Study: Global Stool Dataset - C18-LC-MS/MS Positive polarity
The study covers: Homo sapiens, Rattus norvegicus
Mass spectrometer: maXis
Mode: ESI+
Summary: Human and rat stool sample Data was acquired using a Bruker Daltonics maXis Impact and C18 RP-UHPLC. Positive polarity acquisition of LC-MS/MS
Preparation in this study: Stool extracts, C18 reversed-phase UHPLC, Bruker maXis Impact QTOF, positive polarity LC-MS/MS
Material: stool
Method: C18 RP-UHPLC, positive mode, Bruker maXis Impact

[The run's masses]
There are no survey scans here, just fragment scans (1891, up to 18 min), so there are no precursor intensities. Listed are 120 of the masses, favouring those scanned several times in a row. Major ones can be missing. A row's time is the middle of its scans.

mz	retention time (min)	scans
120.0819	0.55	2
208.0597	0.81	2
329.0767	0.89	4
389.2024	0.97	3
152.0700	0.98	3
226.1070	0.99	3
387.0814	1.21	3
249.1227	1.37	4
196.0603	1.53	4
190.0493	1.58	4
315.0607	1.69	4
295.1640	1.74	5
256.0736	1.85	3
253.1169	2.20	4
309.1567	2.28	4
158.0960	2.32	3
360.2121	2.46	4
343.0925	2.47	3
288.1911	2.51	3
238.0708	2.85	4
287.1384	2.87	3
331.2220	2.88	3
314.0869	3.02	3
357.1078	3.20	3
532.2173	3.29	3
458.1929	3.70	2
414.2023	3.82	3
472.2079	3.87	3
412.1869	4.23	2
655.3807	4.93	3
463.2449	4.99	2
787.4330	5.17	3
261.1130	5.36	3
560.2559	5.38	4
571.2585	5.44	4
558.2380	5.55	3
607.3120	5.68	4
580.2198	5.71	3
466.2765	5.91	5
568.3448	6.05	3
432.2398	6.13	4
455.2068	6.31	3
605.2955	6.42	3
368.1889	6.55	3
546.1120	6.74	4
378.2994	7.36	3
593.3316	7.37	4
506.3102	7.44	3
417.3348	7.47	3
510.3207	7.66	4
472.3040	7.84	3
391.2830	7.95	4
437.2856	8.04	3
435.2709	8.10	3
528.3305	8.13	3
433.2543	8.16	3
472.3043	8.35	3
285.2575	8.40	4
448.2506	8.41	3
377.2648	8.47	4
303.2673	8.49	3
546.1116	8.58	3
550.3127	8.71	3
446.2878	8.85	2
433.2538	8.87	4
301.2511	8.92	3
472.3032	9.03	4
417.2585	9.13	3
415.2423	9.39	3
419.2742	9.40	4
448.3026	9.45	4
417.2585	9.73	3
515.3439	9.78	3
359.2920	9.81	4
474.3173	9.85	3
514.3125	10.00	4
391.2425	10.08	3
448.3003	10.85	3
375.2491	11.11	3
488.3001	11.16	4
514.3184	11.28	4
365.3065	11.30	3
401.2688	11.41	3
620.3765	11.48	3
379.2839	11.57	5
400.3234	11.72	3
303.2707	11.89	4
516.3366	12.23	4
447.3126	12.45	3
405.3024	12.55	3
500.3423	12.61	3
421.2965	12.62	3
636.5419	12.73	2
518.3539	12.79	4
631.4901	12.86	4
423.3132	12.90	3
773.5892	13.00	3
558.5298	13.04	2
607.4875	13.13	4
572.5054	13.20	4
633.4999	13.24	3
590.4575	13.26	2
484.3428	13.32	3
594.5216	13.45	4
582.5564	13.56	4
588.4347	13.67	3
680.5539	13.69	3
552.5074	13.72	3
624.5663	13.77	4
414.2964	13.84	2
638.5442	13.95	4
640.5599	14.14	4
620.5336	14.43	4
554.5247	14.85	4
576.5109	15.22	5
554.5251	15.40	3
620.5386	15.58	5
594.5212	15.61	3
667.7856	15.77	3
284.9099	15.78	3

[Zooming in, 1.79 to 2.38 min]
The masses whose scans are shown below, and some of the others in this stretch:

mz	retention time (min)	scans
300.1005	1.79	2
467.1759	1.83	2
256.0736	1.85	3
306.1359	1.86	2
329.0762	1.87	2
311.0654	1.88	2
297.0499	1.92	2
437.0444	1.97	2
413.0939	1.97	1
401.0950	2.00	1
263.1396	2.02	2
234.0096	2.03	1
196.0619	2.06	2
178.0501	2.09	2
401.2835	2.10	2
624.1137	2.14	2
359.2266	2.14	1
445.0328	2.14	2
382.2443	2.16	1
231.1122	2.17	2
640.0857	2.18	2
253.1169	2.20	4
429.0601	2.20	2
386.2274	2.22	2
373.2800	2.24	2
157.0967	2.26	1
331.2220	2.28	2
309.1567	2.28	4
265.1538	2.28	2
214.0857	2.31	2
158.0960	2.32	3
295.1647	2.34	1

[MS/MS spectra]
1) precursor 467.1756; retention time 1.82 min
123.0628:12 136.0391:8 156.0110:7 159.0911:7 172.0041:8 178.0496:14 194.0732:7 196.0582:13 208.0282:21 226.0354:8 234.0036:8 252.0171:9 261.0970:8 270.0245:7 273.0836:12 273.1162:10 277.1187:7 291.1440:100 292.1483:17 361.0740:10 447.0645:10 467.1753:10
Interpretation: Likely formula C20H26N4O9 ([M+H]+, ion C20H27N4O9+). A better scan would help confirm this.
Peak formulas, by exact mass: 467.1753 C20H27N4O9+ precursor; 291.1440 C14H19N4O3+; 277.1187 C14H17N2O4+; 273.1162 C9H21O9+; 273.0836 C11H15NO7+•; 270.0245 C10H8NO8+; 178.0496 C9H8NO3+; 159.0911 C10H11N2+; 136.0391 C7H6NO2+

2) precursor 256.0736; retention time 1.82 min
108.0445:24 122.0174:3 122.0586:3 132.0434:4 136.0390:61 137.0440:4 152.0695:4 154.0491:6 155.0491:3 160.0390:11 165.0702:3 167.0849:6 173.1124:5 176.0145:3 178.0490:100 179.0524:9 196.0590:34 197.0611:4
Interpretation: Tentative formulas, best first: C11H15NO4P+ 0.21. Small ions: 108.0445 C6H6NO+.

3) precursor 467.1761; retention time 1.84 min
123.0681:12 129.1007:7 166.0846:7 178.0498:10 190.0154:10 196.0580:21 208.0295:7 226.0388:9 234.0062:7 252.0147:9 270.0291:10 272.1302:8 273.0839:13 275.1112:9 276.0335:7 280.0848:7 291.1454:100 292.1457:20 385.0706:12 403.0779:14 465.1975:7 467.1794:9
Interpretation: Likely formula C20H26N4O9 ([M+H]+, ion C20H27N4O9+). A better scan would help confirm this.
Peak formulas, by exact mass: 467.1794 C20H27N4O9+ precursor; 276.0335 C9H10NO9+; 273.0839 C14H13N2O4+; 178.0498 C9H8NO3+; 166.0846 C9H12NO2+; 129.1007 C6H13N2O+; 123.0681 C7H9NO+•

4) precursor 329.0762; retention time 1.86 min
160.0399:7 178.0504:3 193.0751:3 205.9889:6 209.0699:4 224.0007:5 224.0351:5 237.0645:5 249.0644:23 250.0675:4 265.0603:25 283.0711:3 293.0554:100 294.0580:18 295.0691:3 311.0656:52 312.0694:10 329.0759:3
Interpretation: Likely formula C16H12N2O6 ([M+H]+, ion C16H13N2O6+).
Candidates for C16H12N2O6 [M+H]+, with the chance of each: Actinocin, Cc1c2oc3c(C)ccc(C(=O)O)c3nc-2c(C(=O)O)c(N)c1=O: 11%; something else: 89%
Peak formulas, by exact mass: 329.0759 C16H13N2O6+ precursor; 311.0656 C16H11N2O5+; 293.0554 C16H9N2O4+; 265.0603 C15H9N2O3+; 249.0644 C15H9N2O2+; 237.0645 C14H9N2O2+

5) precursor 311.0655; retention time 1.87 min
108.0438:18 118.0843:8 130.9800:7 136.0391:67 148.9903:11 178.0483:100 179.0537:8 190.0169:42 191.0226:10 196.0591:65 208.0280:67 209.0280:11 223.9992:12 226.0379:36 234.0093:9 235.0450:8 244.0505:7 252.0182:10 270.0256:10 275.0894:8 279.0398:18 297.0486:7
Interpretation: Likely calcium adduct ion: CaC12H17NO6+.

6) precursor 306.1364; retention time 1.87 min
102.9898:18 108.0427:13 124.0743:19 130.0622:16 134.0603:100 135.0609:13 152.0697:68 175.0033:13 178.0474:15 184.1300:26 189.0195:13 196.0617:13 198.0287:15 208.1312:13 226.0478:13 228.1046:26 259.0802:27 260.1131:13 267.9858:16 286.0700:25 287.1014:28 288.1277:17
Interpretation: Tentative formulas, best first: C13H24NO5S+ 0.35.

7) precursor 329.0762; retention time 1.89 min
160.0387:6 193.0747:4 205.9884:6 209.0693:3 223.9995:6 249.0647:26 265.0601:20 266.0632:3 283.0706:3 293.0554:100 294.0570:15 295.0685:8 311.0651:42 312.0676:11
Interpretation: Likely formula C16H12N2O6 ([M+H]+, ion C16H13N2O6+).
Candidates for C16H12N2O6 [M+H]+, with the chance of each: Actinocin, Cc1c2oc3c(C)ccc(C(=O)O)c3nc-2c(C(=O)O)c(N)c1=O: 11%; something else: 89%
Peak formulas, by exact mass: 311.0651 C16H11N2O5+; 293.0554 C16H9N2O4+; 265.0601 C15H9N2O3+; 249.0647 C15H9N2O2+; 160.0387 C9H6NO2+

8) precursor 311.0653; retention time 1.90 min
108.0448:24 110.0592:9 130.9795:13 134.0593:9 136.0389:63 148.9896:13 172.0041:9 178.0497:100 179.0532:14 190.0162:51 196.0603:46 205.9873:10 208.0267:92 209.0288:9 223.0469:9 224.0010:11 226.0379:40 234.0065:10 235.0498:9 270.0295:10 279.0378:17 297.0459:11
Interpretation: Likely calcium adduct ion: CaC12H17NO6+.

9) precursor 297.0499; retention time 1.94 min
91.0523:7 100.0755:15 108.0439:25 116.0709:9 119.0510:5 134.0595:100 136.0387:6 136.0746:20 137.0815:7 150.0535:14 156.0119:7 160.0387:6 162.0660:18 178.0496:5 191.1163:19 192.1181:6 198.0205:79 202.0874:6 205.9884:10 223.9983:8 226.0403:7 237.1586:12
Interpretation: Tentative formulas, best first: C10H12F3N2O3S+ 0.11. Small ions: 116.0709 C5H10NO2+.

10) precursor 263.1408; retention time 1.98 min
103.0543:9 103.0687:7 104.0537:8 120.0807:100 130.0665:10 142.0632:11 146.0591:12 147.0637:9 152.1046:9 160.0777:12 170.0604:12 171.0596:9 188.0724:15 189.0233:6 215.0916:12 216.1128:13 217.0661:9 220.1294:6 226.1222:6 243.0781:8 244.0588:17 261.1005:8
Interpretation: Small ions: 120.0807 C8H10N+, 103.0543 C8H7+. Commonly read as 120.0807 (phenylalanine immonium), though other structures fit.

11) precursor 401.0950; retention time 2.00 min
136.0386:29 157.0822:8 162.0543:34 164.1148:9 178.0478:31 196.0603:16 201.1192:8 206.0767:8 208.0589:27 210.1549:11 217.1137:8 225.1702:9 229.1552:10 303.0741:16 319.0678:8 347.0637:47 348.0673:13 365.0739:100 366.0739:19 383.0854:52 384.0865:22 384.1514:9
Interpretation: Ion formula probably C17H16F3N2O6+.
Peak formulas, by exact mass: 383.0854 C17H14F3N2O5+; 365.0739 C17H12F3N2O4+; 347.0637 C17H10F3N2O3+; 319.0678 C16H10F3N2O2+; 208.0589 C10H10NO4+; 178.0478 C7H7F3NO+; 136.0386 C7H6NO2+

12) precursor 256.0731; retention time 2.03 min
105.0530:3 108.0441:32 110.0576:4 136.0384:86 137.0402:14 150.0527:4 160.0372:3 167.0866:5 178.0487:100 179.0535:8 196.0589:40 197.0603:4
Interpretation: Tentative formulas, best first: C11H15NO4P+ 0.38.

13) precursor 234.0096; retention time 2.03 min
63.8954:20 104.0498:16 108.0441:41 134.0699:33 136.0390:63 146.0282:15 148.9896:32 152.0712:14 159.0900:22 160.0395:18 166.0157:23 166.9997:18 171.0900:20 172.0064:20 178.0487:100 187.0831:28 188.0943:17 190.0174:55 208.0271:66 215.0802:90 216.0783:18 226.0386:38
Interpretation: Unknown.

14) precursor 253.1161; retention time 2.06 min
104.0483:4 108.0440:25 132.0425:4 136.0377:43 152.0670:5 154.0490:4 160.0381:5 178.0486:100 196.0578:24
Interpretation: Likely formula C12H16N2O4 ([M+H]+, ion C12H17N2O4+). A better scan would help confirm this.
Peak formulas, by exact mass: 178.0486 C9H8NO3+; 160.0381 C9H6NO2+; 136.0377 C7H6NO2+; 108.0440 C6H6NO+; 104.0483 C7H6N+

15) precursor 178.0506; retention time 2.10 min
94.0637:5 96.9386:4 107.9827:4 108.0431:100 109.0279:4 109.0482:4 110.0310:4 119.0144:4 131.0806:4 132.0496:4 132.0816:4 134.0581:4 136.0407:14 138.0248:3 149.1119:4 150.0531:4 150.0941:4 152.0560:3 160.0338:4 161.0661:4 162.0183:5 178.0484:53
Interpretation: Likely formula C9H7NO3 ([M+H]+, ion C9H8NO3+). A better scan would help confirm this.
Candidates, with the chance of each: N-Acetyl Mesalazine, CC(=O)Nc1ccc(O)c(C(=O)O)c1 as [M+H-H2O]+: 8%; 4-(furan-3-ylmethylidene)-2-methyl-1,3-oxazol-5-one, CC1=NC(=Cc2ccoc2)C(=O)O1 as [M+H]+: 3%; something else: 89%
Peak formulas, by exact mass: 178.0484 C9H8NO3+ precursor; 108.0431 C6H6NO+; 94.0637 C6H8N+

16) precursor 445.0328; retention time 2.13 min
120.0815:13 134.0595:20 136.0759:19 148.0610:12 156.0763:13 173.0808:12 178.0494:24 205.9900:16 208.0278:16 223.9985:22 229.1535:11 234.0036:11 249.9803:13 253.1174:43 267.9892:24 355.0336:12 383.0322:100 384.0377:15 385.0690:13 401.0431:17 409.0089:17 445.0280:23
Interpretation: Neutral losses: CO2 to 401.0431. Small ions: 136.0759 C8H10NO+. Commonly read as 136.0759 (tyrosine immonium), though other structures fit.

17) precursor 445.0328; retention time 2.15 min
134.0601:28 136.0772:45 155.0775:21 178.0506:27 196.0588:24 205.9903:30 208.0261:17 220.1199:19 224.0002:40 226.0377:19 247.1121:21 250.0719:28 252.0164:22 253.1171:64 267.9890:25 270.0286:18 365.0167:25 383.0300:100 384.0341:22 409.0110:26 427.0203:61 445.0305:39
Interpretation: Neutral losses: H2O to 427.0203, 2 H2O to 409.0110.

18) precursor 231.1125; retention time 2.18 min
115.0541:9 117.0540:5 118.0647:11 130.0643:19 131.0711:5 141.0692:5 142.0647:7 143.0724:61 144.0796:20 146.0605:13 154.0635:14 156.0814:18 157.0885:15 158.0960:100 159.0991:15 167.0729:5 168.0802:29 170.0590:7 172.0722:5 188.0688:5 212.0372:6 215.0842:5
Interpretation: Formula C13H14N2O2, ion [M+H]+. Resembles Tetrahydroharman-3-carboxylic acid (CC1NC(C(=O)O)Cc2c1[nH]c1ccccc21) but not peak for peak; possibly an isomer.
Peak formulas, by exact mass: 168.0802 C12H10N+; 158.0960 C11H12N+; 157.0885 C11H11N+•; 154.0635 C11H8N+; 144.0796 C10H10N+; 143.0724 C10H9N+•; 142.0647 C10H8N+; 141.0692 C11H9+; 130.0643 C9H8N+; 118.0647 C8H8N+; 115.0541 C9H7+

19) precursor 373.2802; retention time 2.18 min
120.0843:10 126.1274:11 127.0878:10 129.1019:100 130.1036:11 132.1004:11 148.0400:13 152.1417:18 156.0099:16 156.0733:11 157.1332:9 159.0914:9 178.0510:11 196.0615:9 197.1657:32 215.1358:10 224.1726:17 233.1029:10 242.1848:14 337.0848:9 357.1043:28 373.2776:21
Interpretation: Ion formula probably C18H37N4O4+. A better scan would help confirm this.

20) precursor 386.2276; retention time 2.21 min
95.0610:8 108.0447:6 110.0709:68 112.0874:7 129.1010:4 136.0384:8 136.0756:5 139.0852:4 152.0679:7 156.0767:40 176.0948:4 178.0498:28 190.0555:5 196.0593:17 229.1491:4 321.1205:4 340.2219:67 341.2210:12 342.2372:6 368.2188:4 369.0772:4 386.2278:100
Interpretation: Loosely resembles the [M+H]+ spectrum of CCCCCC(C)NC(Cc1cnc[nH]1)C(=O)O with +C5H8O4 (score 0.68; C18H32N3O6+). Tentative formulas, best first: C18H32N3O6+ 0.81. If right, neutral C18H31N3O6, [M+H]+. Under C18H32N3O6+: assigned product ions: 368.2188 C18H30N3O5+, 342.2372 C17H32N3O4+, 340.2219 C17H30N3O4+, 196.0593 C9H10NO4+, 178.0498 C9H8NO3+, 156.0767 C6H10N3O2+, 139.0852 C7H11N2O+, 136.0756 C8H10NO+, 136.0384 C7H6NO2+, 129.1010 C6H13N2O+, 110.0709 C5H8N3+, 108.0447 C6H6NO+, 95.0610 C5H7N2+. Neutral losses: CH2O2 to 340.2219.

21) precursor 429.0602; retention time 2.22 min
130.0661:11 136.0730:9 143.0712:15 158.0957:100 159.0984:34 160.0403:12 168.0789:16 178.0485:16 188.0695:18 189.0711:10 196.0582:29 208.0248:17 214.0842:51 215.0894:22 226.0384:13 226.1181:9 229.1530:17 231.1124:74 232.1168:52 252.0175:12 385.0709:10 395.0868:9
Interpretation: Small ions: 158.0957 C11H12N+.

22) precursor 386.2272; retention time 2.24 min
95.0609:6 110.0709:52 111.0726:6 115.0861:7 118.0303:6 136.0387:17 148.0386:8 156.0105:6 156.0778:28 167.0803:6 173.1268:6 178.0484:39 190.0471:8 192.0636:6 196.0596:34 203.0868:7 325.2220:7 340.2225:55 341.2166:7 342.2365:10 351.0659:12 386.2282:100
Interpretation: Neutral losses: CO2 to 342.2365, CH2O2 to 340.2225. Small ions: 115.0861 C5H11N2O+, 95.0609 C5H7N2+.

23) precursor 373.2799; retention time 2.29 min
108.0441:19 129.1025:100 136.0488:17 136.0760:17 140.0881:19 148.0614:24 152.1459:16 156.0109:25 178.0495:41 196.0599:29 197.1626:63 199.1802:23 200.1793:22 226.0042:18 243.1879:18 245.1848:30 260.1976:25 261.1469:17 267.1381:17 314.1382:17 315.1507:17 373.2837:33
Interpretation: Ion formula probably C18H37N4O4+.
Candidates for C18H36N4O4 [M+H]+, with the chance of each: Ile-Lys-Leu, CCC(C)C(N)C(=O)NC(CCCCN)C(=O)NC(CC(C)C)C(=O)O: 9%; Leu-Lys-Leu, CC(C)CC(N)C(=O)NC(CCCCN)C(=O)NC(CC(C)C)C(=O)O: 7%; Lys-Ile-Ile, CCC(C)C(NC(=O)C(NC(=O)C(N)CCCCN)C(C)CC)C(=O)O: 5%; Lys-Ile-Leu, CCC(C)C(NC(=O)C(N)CCCCN)C(=O)NC(CC(C)C)C(=O)O: 5%; Ile-Lys-Ile, CCC(C)C(N)C(=O)NC(CCCCN)C(=O)NC(C(=O)O)C(C)CC: 5%; something else: 69%
Peak formulas, by exact mass: 373.2837 C18H37N4O4+ precursor; 245.1848 C12H25N2O3+; 199.1802 C11H23N2O+; 197.1626 C11H21N2O+; 196.0599 C9H10NO4+; 178.0495 C9H8NO3+; 148.0614 C8H8N2O+•; 136.0760 C8H10NO+; 129.1025 C6H13N2O+; 108.0441 C6H6NO+

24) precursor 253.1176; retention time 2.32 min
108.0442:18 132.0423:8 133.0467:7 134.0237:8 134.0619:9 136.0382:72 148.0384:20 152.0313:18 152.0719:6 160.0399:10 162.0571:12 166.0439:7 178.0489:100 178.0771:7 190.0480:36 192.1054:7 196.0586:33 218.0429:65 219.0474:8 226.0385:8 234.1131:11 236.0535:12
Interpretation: Likely formula C12H16N2O4 ([M+H]+, ion C12H17N2O4+).
Peak formulas, by exact mass: 196.0586 C9H10NO4+; 190.0480 C10H8NO3+; 178.0489 C9H8NO3+; 148.0384 C8H6NO2+; 136.0382 C7H6NO2+; 134.0237 C7H4NO2+; 108.0442 C6H6NO+

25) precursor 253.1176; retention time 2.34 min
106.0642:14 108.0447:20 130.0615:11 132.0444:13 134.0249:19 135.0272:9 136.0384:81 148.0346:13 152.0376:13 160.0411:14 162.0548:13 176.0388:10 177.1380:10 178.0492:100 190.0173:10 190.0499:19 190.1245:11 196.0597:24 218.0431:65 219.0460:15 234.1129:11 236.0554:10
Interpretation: Likely formula C12H16N2O4 ([M+H]+, ion C12H17N2O4+).
Peak formulas, by exact mass: 196.0597 C9H10NO4+; 190.0499 C10H8NO3+; 178.0492 C9H8NO3+; 162.0548 C9H8NO2+; 136.0384 C7H6NO2+; 132.0444 C8H6NO+; 108.0447 C6H6NO+; 106.0642 C7H8N+

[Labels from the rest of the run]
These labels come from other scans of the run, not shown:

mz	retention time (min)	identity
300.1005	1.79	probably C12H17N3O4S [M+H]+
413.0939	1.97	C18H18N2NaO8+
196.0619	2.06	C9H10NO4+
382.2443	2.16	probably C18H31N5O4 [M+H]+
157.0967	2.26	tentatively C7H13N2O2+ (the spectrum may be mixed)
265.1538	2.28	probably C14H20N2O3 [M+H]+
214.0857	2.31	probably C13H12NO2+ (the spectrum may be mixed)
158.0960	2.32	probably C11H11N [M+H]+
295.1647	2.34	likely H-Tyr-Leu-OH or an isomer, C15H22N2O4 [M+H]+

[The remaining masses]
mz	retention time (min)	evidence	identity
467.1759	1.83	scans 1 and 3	probably C20H26N4O9 [M+H]+
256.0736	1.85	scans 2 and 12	unassigned
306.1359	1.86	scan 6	unassigned
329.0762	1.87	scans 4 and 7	probably C16H12N2O6 [M+H]+
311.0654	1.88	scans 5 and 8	probably a calcium adduct ion
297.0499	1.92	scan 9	unassigned
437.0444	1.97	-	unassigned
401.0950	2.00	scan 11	tentatively C17H16F3N2O6+
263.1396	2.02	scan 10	unassigned
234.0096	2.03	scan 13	unassigned
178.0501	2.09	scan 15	probably C9H7NO3 [M+H]+
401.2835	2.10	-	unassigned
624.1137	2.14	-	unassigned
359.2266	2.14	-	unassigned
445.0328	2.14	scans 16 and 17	unassigned
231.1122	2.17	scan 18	tentatively Tetrahydroharman-3-carboxylic acid or an isomer, C13H14N2O2 [M+H]+
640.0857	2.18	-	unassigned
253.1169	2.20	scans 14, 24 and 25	probably C12H16N2O4 [M+H]+
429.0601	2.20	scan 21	unassigned
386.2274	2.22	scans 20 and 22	unassigned
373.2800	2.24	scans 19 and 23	tentatively C18H37N4O4+
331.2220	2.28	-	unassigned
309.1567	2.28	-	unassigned